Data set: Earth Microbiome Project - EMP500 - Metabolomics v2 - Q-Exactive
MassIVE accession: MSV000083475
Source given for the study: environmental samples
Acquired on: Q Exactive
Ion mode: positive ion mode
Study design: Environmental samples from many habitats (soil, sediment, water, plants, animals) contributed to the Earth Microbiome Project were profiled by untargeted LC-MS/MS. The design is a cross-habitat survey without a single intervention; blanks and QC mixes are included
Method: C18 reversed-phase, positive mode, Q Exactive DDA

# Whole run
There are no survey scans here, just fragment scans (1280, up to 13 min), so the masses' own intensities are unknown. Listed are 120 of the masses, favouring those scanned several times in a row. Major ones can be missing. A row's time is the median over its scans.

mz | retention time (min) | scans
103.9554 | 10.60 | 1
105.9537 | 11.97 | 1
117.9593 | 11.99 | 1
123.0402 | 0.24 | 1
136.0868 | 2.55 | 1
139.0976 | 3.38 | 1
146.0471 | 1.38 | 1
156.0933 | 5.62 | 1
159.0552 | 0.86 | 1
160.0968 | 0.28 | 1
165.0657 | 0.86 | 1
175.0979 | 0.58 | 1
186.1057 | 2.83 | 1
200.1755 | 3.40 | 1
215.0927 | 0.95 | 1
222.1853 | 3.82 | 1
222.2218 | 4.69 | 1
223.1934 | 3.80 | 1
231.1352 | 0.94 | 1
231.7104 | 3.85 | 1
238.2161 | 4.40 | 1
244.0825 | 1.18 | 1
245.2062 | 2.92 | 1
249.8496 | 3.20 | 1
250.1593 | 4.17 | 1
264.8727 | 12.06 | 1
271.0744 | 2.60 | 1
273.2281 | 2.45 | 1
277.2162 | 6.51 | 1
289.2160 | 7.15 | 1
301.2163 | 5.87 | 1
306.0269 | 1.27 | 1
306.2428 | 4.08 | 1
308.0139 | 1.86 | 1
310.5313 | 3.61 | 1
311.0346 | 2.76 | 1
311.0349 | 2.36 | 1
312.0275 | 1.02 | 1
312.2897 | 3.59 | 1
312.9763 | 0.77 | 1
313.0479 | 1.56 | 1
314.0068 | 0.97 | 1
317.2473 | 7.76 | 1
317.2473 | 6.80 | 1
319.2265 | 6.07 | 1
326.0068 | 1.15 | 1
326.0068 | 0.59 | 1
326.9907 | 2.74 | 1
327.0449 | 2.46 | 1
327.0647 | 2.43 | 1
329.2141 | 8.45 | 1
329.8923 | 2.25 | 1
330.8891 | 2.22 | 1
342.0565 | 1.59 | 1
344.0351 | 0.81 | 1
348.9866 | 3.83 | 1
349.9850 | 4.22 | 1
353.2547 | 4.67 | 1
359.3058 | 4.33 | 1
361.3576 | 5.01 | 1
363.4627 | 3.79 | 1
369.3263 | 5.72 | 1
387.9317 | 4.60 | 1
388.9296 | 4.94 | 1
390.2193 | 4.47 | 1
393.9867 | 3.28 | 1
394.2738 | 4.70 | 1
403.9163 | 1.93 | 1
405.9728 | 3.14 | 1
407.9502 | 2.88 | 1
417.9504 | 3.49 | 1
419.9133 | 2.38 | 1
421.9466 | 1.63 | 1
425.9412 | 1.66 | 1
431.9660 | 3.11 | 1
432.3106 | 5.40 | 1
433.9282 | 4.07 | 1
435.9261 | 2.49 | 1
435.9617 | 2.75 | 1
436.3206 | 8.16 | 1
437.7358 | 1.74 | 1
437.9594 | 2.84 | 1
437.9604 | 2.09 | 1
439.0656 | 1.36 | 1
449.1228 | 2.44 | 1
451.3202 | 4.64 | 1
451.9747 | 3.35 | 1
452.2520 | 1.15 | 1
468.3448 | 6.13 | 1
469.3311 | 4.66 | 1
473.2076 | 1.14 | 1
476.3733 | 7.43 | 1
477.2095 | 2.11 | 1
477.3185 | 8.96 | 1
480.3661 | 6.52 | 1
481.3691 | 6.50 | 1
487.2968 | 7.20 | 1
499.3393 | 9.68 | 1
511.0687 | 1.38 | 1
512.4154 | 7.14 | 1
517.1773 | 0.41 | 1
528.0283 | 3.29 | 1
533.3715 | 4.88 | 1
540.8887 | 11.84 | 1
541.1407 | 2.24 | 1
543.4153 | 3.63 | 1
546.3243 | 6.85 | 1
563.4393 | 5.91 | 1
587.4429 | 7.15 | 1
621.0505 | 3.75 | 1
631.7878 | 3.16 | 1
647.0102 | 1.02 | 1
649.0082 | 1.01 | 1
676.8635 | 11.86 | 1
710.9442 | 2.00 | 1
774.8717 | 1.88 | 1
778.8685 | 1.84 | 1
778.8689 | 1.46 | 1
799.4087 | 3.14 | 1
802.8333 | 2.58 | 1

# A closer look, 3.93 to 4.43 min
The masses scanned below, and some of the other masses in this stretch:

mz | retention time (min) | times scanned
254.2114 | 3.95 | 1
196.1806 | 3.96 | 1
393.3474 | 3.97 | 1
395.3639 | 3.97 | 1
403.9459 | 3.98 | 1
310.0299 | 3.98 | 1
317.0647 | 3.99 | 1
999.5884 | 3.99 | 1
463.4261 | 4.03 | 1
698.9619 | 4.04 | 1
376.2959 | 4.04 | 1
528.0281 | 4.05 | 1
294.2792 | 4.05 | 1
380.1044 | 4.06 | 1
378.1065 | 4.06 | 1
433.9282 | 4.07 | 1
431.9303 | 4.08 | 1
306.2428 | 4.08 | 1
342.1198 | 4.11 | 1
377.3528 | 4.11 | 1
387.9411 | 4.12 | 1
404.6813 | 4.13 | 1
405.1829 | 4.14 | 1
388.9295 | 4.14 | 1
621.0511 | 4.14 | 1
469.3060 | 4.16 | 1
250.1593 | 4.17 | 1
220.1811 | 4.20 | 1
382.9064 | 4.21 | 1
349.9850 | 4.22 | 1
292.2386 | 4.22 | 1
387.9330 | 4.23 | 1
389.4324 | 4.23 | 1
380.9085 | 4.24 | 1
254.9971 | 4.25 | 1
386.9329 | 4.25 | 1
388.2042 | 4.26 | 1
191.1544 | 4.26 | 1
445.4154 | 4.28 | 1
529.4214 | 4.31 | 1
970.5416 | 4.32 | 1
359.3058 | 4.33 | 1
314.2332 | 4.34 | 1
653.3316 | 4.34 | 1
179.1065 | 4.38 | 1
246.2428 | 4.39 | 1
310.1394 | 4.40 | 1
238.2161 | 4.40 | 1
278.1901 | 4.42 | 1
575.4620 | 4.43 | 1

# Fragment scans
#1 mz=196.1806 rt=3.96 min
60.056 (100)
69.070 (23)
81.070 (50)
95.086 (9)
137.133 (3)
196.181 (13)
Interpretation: Likely formula C11H21N3 ([M+H]+, ion C11H22N3+).
Fragment ions:
- 69.070 C5H9+
- 81.070 C6H9+
- 95.086 C7H11+
- 196.181 C11H22N3+ (precursor)
Chance of each structure for C11H21N3 [M+H]+:
- Nitensidine D, CC(C)=CCCC(C)=CCN=C(N)N (0.27)
- not listed (0.73)

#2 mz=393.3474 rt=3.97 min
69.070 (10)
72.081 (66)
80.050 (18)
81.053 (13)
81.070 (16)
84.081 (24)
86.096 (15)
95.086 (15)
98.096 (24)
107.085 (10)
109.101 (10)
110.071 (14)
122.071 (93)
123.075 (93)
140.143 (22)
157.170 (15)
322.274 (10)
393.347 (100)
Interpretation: Likely formula C24H44N2O2 ([M+H]+, ion C24H45N2O2+). A better scan would help confirm this.
Fragment ions:
- 69.070 C5H9+
- 72.081 C4H10N+
- 80.050 C5H6N+
- 81.070 C6H9+
- 84.081 C5H10N+
- 86.096 C5H12N+
- 95.086 C7H11+
- 98.096 C6H12N+
- 107.085 C8H11+
- 109.101 C8H13+
- 140.143 C9H18N+
- 157.170 C9H21N2+
- 322.274 C20H36NO2+ (loss of C4H9N)
- 393.347 C24H45N2O2+ (precursor)

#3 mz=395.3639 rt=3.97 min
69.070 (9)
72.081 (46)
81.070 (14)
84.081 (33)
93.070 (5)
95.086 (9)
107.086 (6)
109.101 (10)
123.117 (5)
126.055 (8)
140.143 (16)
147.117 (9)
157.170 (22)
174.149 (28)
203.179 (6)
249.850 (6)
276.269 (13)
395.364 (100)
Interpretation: Best ion formula, uncertain: C24H47N2O2+. Another ion of the same compound would help confirm this.
Fragment ions:
- 69.070 C5H9+
- 72.081 C4H10N+
- 81.070 C6H9+
- 84.081 C5H10N+
- 93.070 C7H9+
- 95.086 C7H11+
- 107.086 C8H11+
- 109.101 C8H13+
- 123.117 C9H15+
- 126.055 C6H8NO2+
- 140.143 C9H18N+
- 147.117 C11H15+
- 157.170 C9H21N2+
- 174.149 C9H20NO2+
- 203.179 C15H23+
- 276.269 C19H34N+
- 395.364 C24H47N2O2+ (precursor)

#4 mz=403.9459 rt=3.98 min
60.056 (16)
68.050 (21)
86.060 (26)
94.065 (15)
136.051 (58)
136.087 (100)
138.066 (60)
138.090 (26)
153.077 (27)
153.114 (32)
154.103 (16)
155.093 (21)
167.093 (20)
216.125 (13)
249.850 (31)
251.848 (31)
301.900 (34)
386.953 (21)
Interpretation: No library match. No formula scored well. Small ions: 167.093 C7H11N4O+, 155.093 C6H11N4O+, 153.114 C7H13N4+, 153.077 C6H9N4O+, 138.066 C6H8N3O+, 136.087 C7H10N3+, 94.065 C6H8N+, 86.060 C4H8NO+, 68.050 C4H6N+.

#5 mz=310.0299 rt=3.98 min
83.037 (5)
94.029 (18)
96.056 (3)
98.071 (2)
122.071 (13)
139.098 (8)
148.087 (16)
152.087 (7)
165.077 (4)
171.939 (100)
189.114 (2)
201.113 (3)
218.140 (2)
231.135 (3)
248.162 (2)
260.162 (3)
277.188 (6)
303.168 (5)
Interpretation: Likely formula C11H12BrN5O ([M+H]+, ion C11H13BrN5O+).
Fragment ions:
- 94.029 C5H4NO+
- 122.071 C6H8N3+
- 139.098 C6H11N4+
- 148.087 C8H10N3+
- 171.939 C5H3BrNO+
Chance of each structure for C11H12BrN5O [M+H]+:
- Nc1ncc(CC=CNC(=O)c2cc(Br)c[nH]2)[nH]1 (0.16)
- N=c1[nH]cc(C=CCNC(=O)c2ccc(Br)[nH]2)[nH]1 (0.08)
- NC1=NCC(=CC2CN=C(c3cc(Br)c[nH]3)O2)N1 (0.05)
- not listed (0.71)

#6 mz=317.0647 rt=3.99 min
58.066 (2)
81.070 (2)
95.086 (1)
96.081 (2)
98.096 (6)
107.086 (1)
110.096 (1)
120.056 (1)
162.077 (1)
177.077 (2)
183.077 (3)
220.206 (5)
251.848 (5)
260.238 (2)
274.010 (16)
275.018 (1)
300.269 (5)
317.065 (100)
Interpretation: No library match. No formula scored well. Small ions: 162.077 C7H8N5+, 120.056 C6H6N3+, 110.096 C7H12N+, 107.086 C8H11+, 98.096 C6H12N+, 96.081 C6H10N+, 95.086 C7H11+, 81.070 C6H9+, 58.066 C3H8N+.

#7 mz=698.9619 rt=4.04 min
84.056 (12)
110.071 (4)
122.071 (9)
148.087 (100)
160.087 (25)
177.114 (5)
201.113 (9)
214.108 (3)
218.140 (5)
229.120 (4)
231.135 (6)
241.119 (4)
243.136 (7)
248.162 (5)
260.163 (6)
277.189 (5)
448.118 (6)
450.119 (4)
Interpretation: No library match. No formula scored well. Small ions: 160.087 C9H10N3+, 148.087 C8H10N3+, 122.071 C6H8N3+, 84.056 C3H6N3+.

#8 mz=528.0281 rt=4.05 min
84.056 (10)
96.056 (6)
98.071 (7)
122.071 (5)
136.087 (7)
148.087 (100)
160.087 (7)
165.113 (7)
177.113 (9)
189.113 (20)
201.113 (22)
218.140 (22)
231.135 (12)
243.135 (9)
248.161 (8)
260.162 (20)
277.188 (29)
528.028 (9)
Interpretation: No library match. No formula scored well. Small ions: 165.113 C8H13N4+, 160.087 C9H10N3+, 148.087 C8H10N3+, 136.087 C7H10N3+, 98.071 C4H8N3+, 96.056 C4H6N3+, 84.056 C3H6N3+.

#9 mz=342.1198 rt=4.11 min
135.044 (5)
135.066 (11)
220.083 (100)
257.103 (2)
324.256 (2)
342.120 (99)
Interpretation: Likely formula C16H15N5O4 ([M+H]+, ion C16H16N5O4+).
Fragment ions:
- 135.044 C8H7O2+
- 135.066 C6H7N4+
- 220.083 C9H10N5O2+
- 342.120 C16H16N5O4+ (precursor)
Chance of each structure for C16H15N5O4 [M+H]+:
- clathridine A, CN1C(=O)N=C(Nc2nc(Cc3ccc4c(c3)OCO4)cn2C)C1=O (0.45)
- CNC1=NC(=Nc2nc(Cc3ccc4c(c3)OCO4)cn2C)C(=O)O1 (0.20)
- not listed (0.35)

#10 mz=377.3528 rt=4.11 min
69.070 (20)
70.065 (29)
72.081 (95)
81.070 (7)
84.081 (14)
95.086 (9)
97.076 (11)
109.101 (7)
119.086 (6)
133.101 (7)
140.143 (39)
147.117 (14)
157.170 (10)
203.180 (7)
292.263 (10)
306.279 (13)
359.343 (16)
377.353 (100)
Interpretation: Likely formula C24H44N2O ([M+H]+, ion C24H45N2O+).
Fragment ions:
- 69.070 C5H9+
- 70.065 C4H8N+
- 72.081 C4H10N+
- 81.070 C6H9+
- 84.081 C5H10N+
- 95.086 C7H11+
- 97.076 C5H9N2+
- 109.101 C8H13+
- 119.086 C9H11+
- 133.101 C10H13+
- 140.143 C9H18N+
- 147.117 C11H15+
- 157.170 C9H21N2+
- 203.180 C15H23+
- 292.263 C19H34NO+ (loss of C5H11N)
- 306.279 C20H36NO+ (loss of C4H9N)
- 359.343 C24H43N2+ (loss of H2O)
- 377.353 C24H45N2O+ (precursor)

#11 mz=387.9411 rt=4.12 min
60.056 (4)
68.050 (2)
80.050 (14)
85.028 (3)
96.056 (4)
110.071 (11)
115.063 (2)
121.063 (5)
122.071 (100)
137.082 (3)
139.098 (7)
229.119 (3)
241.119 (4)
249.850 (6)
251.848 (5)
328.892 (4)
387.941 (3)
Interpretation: Likely formula C11H11Br2N5O ([M+H]+, ion C11H12Br2N5O+). Class: Carboxylic acids and derivatives.
Fragment ions:
- 80.050 C5H6N+
- 96.056 C4H6N3+
- 110.071 C5H8N3+
- 122.071 C6H8N3+
- 139.098 C6H11N4+
- 249.850 C5H2Br2NO+
- 387.941 C11H12Br2N5O+ (precursor)
Chance of each structure for C11H11Br2N5O [M+H]+:
- NC1=NC2C(=CCCNC(=O)c3cc(Br)c(Br)n32)N1 (0.22)
- Dibromophakellin - CASMI2016 Category 1 - Challenge 6, NC1=NC2n3c(cc(Br)c3Br)C(=O)N3CCCC23N1 (0.21)
- Oroidin - CASMI2016 Category 1 - Challenge 7, Nc1nc(C=CCNC(=O)c2cc(Br)c(Br)[nH]2)c[nH]1 (0.06)
- not listed (0.51)

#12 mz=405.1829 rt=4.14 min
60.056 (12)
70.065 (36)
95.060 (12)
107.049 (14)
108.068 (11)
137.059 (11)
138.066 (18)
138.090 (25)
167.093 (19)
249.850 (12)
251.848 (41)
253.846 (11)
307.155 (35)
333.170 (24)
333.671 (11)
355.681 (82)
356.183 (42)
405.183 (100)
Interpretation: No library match. No formula scored well. Small ions: 167.093 C7H11N4O+, 138.066 C6H8N3O+, 107.049 C7H7O+, 95.060 C5H7N2+, 70.065 C4H8N+. Commonly read as 70.065 (proline immonium), though other structures fit.

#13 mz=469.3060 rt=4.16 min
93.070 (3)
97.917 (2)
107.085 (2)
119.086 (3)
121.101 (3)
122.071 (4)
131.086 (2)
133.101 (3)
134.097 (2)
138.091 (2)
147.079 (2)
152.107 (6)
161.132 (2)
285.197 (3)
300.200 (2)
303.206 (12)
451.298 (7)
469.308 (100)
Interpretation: Composition C28H41N2O4+; not identified further.
Fragment ions:
- 93.070 C7H9+
- 107.085 C8H11+
- 119.086 C9H11+
- 121.101 C9H13+
- 131.086 C10H11+
- 133.101 C10H13+
- 134.097 C9H12N+
- 138.091 C8H12NO+
- 152.107 C9H14NO+
- 161.132 C12H17+
- 285.197 C18H25N2O+
- 303.206 C18H27N2O2+
- 469.308 C28H41N2O4+ (precursor)

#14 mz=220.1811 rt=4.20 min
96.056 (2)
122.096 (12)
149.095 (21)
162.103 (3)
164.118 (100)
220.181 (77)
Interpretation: Composition C13H22N3+; not identified further.
Fragment ions:
- 122.096 C8H12N+ (loss of C5H10N2)
- 149.095 C8H11N3+•
- 164.118 C9H14N3+ (loss of C4H8)
- 220.181 C13H22N3+ (precursor)

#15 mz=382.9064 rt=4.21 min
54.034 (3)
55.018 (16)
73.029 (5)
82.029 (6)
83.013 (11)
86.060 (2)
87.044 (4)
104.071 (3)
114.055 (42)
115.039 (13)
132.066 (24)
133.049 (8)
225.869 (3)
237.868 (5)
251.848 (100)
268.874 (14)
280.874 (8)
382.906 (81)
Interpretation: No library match. No formula scored well. Small ions: 133.049 C5H9O4+, 132.066 C5H10NO3+, 115.039 C5H7O3+, 114.055 C5H8NO2+, 83.013 C4H3O2+, 82.029 C4H4NO+.

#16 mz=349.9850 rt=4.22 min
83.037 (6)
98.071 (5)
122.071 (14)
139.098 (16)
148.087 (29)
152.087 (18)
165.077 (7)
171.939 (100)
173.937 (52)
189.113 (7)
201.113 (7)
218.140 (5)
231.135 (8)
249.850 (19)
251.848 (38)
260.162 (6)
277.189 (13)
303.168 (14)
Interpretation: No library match. No formula scored well. Small ions: 148.087 C8H10N3+, 139.098 C6H11N4+, 122.071 C6H8N3+, 98.071 C4H8N3+.

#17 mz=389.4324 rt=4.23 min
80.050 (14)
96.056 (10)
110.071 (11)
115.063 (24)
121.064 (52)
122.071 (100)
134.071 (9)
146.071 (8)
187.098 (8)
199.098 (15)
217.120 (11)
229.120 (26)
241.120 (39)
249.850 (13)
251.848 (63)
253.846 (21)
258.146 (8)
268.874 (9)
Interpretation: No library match. No formula scored well. Small ions: 146.071 C8H8N3+, 134.071 C7H8N3+, 122.071 C6H8N3+, 110.071 C5H8N3+, 96.056 C4H6N3+, 80.050 C5H6N+.

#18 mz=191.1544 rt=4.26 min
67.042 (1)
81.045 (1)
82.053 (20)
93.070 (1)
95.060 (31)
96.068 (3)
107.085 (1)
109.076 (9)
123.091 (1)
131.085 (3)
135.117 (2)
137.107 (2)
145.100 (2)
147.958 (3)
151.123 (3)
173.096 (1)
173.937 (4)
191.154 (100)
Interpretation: Likely formula C12H18N2 ([M+H]+, ion C12H19N2+).
Fragment ions:
- 81.045 C4H5N2+
- 95.060 C5H7N2+ (loss of C7H12)
- 107.085 C8H11+ (loss of C4H8N2)
- 109.076 C6H9N2+ (loss of C6H10)
- 123.091 C7H11N2+ (loss of C5H8)
- 131.085 C10H11+ (loss of C2H8N2)
- 135.117 C10H15+ (loss of C2H4N2)
- 137.107 C8H13N2+ (loss of C4H6)
- 145.100 C11H13+ (loss of CH6N2)
- 151.123 C9H15N2+ (loss of C3H4)
- 191.154 C12H19N2+ (precursor)

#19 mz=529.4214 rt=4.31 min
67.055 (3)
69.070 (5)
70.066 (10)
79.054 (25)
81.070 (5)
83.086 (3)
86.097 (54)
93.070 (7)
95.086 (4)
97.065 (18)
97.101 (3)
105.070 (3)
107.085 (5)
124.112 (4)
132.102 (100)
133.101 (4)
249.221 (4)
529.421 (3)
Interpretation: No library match. Tentative formulas, best first: C29H57N2O6+ 0.80. Under C29H57N2O6+: peaks explained: 249.221 C17H29O+, 132.102 C6H14NO2+, 124.112 C8H14N+, 107.085 C8H11+, 97.065 C6H9O+, 95.086 C7H11+, 93.070 C7H9+, 86.097 C5H12N+, 81.070 C6H9+, 79.054 C6H7+, 70.066 C4H8N+, 69.070 C5H9+.

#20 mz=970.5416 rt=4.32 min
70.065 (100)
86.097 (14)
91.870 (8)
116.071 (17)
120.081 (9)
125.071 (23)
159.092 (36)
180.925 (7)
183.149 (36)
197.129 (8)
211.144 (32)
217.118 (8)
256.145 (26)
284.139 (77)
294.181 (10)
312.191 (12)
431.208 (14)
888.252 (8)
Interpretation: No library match. No formula scored well. Small ions: 159.092 C10H11N2+, 125.071 C6H9N2O+, 120.081 C8H10N+, 116.071 C5H10NO2+, 86.097 C5H12N+, 70.065 C4H8N+. Commonly read as 159.092 (tryptophan immonium), 70.065 (proline immonium), though other structures fit.

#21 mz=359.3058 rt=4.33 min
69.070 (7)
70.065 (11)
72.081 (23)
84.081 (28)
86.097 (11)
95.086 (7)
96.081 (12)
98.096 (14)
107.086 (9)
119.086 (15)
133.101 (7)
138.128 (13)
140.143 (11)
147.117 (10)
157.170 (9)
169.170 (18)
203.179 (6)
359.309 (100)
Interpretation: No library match. Tentative formulas, best first: C23H39N2O+ 0.76. If right, neutral C23H38N2O, [M+H]+. Under C23H39N2O+: peaks explained: 203.179 C15H23+, 169.170 C10H21N2+, 157.170 C9H21N2+, 147.117 C11H15+, 140.143 C9H18N+, 138.128 C9H16N+, 133.101 C10H13+, 119.086 C9H11+, 107.086 C8H11+, 98.096 C6H12N+, 96.081 C6H10N+, 95.086 C7H11+, 86.097 C5H12N+, 84.081 C5H10N+, 72.081 C4H10N+, 70.065 C4H8N+, 69.070 C5H9+.

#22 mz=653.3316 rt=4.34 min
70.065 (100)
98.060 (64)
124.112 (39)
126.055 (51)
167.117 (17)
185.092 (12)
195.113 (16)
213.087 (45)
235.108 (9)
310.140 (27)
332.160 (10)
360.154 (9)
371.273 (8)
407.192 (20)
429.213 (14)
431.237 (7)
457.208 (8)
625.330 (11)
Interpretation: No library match. No formula scored well. Small ions: 167.117 C9H15N2O+, 126.055 C6H8NO2+, 124.112 C8H14N+, 98.060 C5H8NO+, 70.065 C4H8N+. Commonly read as 70.065 (proline immonium), though other structures fit.

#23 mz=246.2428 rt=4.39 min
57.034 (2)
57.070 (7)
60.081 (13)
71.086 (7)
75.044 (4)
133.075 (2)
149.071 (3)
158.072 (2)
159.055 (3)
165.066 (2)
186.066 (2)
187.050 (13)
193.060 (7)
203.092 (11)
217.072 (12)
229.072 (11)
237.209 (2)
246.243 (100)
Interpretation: Best ion formula, uncertain: C14H32NO2+.

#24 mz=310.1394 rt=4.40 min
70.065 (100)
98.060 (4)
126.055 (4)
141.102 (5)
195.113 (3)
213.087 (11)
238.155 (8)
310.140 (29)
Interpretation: Best ion formula, uncertain: C14H20N3O5+.
Fragment ions:
- 70.065 C4H8N+
- 141.102 C7H13N2O+
- 213.087 C9H13N2O4+ (loss of C5H7NO)
- 238.155 C12H20N3O2+ (loss of C2O3)
- 310.140 C14H20N3O5+ (precursor)

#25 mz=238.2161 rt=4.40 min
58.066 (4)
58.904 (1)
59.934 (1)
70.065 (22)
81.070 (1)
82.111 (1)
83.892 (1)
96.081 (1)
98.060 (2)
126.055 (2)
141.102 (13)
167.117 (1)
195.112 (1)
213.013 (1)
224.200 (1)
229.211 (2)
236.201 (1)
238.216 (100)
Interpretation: Composition C15H28NO+; not identified further.
Fragment ions:
- 58.066 C3H8N+
- 70.065 C4H8N+
- 98.060 C5H8NO+
- 238.216 C15H28NO+ (precursor)

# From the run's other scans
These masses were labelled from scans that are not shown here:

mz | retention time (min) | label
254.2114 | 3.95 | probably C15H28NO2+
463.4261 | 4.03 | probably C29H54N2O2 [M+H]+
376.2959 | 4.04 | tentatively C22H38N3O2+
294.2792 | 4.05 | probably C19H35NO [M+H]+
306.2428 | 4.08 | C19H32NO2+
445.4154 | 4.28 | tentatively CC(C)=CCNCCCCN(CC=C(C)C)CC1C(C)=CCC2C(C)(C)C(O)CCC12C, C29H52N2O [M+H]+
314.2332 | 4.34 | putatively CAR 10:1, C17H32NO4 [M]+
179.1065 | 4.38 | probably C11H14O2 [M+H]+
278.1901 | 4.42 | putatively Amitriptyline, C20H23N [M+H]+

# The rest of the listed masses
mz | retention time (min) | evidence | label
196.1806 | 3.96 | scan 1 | probably C11H21N3 [M+H]+
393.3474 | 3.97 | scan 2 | probably C24H44N2O2 [M+H]+
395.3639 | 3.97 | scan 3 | tentatively C24H47N2O2+
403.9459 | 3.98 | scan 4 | unlabelled
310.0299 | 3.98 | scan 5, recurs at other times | probably C11H12BrN5O [M+H]+ (perhaps background, or a peak's tail)
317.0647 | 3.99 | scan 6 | unlabelled
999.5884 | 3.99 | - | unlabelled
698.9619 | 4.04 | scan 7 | unlabelled
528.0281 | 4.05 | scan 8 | unlabelled
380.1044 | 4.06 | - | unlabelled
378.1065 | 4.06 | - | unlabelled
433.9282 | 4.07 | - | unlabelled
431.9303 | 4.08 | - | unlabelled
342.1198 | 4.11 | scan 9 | probably C16H15N5O4 [M+H]+
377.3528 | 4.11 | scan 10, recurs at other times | probably C24H44N2O [M+H]+ (perhaps background, or a peak's tail)
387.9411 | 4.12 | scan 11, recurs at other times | probably C11H11Br2N5O [M+H]+ (perhaps background, or a peak's tail)
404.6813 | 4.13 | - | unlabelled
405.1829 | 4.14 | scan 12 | unlabelled
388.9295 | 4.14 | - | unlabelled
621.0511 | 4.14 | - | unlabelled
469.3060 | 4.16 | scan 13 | C28H41N2O4+
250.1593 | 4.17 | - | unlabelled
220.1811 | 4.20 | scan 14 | C13H22N3+
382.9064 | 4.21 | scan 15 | unlabelled
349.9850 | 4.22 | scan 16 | unlabelled
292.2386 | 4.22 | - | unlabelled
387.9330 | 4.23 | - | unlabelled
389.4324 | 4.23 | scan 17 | unlabelled
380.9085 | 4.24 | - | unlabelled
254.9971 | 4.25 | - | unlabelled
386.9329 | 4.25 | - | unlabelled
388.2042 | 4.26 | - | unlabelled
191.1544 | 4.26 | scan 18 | probably C12H18N2 [M+H]+
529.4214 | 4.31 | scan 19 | unlabelled
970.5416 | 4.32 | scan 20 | unlabelled
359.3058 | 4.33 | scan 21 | unlabelled
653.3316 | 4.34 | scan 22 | unlabelled
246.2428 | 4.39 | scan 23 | tentatively C14H32NO2+
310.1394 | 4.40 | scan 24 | tentatively C14H20N3O5+
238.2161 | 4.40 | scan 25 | C15H28NO+
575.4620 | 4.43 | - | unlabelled